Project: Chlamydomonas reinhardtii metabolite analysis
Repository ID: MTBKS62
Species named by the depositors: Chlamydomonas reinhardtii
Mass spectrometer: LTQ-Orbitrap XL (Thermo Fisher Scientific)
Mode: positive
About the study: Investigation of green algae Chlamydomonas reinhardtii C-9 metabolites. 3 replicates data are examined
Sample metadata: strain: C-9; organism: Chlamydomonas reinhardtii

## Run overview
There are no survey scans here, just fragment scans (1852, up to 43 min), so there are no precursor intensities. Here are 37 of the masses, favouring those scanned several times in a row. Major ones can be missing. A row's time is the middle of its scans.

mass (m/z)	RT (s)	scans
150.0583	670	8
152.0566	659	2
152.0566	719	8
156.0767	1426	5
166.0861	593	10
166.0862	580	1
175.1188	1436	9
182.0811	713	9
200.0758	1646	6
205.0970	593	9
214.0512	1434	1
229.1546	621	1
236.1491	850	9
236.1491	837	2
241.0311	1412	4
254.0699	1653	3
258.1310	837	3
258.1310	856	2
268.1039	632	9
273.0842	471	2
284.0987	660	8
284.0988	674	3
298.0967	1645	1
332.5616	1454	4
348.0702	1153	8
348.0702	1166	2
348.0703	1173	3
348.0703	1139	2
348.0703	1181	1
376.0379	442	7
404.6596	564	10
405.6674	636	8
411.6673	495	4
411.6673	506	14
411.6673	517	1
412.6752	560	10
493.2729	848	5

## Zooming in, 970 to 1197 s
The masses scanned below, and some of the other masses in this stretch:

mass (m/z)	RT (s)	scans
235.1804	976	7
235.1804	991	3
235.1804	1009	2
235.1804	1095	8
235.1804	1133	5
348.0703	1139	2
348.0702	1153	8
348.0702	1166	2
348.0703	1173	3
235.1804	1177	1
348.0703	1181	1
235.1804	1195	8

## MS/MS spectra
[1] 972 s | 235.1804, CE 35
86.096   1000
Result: Likely formula C14H22N2O ([M+H]+, ion C14H23N2O+). (p = 0.99).
Peak assignments:
- 86.096 C5H12N+

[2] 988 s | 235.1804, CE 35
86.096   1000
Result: Likely formula C14H22N2O ([M+H]+, ion C14H23N2O+). (p = 0.99).
Peak assignments:
- 86.096 C5H12N+

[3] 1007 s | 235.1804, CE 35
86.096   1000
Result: Likely formula C14H22N2O ([M+H]+, ion C14H23N2O+). (p = 0.96). Class: Benzene and substituted derivatives.
Peak assignments:
- 86.096 C5H12N+

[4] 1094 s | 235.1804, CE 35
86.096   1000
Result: Likely formula C14H22N2O ([M+H]+, ion C14H23N2O+). (p = 0.99).
Peak assignments:
- 86.096 C5H12N+

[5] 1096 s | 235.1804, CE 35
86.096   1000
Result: Likely formula C14H22N2O ([M+H]+, ion C14H23N2O+). (p = 0.99).
Peak assignments:
- 86.096 C5H12N+

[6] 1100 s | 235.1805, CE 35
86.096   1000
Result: Likely formula C14H22N2O ([M+H]+, ion C14H23N2O+). (p = 0.99).
Peak assignments:
- 86.096 C5H12N+

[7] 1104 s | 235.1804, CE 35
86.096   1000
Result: Likely formula C14H22N2O ([M+H]+, ion C14H23N2O+). (p = 0.92).
Peak assignments:
- 86.096 C5H12N+

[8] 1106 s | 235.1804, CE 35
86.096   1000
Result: Likely formula C14H22N2O ([M+H]+, ion C14H23N2O+). (p = 0.92).
Peak assignments:
- 86.096 C5H12N+

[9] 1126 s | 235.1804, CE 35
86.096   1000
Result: Likely formula C14H22N2O ([M+H]+, ion C14H23N2O+). (p = 0.92).
Peak assignments:
- 86.096 C5H12N+

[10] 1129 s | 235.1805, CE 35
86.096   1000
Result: Likely formula C14H22N2O ([M+H]+, ion C14H23N2O+). (p = 0.96). Class: Benzene and substituted derivatives.
Peak assignments:
- 86.096 C5H12N+

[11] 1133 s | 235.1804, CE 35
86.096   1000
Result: Likely formula C14H22N2O ([M+H]+, ion C14H23N2O+). (p = 0.96). Class: Benzene and substituted derivatives.
Peak assignments:
- 86.096 C5H12N+

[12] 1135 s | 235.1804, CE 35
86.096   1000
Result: Likely formula C14H22N2O ([M+H]+, ion C14H23N2O+). (p = 0.92).
Peak assignments:
- 86.096 C5H12N+

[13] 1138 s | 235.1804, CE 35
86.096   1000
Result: Likely formula C14H22N2O ([M+H]+, ion C14H23N2O+). (p = 0.99).
Peak assignments:
- 86.096 C5H12N+

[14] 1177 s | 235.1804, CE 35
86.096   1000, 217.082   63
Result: Likely formula C14H22N2O ([M+H]+, ion C14H23N2O+). (p = 0.92).
Peak assignments:
- 86.096 C5H12N+

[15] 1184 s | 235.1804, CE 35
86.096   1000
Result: Likely formula C14H22N2O ([M+H]+, ion C14H23N2O+). (p = 0.92).
Peak assignments:
- 86.096 C5H12N+

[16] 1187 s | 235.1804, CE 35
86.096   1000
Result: Likely formula C14H22N2O ([M+H]+, ion C14H23N2O+). (p = 0.92).
Peak assignments:
- 86.096 C5H12N+

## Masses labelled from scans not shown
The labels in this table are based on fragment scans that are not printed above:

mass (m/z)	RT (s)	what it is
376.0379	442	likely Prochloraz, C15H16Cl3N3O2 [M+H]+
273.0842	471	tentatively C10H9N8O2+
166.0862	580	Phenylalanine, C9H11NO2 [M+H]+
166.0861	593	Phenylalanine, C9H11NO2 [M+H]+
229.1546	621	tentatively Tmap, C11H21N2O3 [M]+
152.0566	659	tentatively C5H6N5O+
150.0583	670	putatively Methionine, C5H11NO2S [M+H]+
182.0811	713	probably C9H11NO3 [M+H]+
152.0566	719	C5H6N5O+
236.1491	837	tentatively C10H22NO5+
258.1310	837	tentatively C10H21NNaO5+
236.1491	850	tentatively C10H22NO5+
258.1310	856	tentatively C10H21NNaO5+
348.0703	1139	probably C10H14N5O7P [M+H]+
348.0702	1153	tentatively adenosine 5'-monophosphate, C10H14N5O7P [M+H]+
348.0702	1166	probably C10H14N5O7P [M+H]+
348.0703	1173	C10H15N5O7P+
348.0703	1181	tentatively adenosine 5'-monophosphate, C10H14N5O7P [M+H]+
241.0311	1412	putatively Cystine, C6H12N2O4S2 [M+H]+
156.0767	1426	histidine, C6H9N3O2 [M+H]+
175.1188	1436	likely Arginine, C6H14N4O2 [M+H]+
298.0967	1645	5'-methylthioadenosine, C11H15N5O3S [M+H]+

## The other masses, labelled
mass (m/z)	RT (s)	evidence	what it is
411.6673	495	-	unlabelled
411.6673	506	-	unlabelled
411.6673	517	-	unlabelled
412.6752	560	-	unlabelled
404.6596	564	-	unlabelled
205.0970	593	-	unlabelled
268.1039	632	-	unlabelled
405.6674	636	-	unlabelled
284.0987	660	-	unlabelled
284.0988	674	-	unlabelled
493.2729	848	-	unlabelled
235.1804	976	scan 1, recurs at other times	probably C14H22N2O [M+H]+ (perhaps background, or a peak's tail)
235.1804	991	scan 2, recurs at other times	probably C14H22N2O [M+H]+ (perhaps background, or a peak's tail)
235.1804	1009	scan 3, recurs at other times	probably C14H22N2O [M+H]+ (perhaps background, or a peak's tail)
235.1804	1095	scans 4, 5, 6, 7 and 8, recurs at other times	probably C14H22N2O [M+H]+ (perhaps background, or a peak's tail)
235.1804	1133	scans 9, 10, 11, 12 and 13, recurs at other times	probably C14H22N2O [M+H]+ (perhaps background, or a peak's tail)
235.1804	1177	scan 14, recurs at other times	probably C14H22N2O [M+H]+ (perhaps background, or a peak's tail)
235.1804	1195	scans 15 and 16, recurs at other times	probably C14H22N2O [M+H]+ (perhaps background, or a peak's tail)
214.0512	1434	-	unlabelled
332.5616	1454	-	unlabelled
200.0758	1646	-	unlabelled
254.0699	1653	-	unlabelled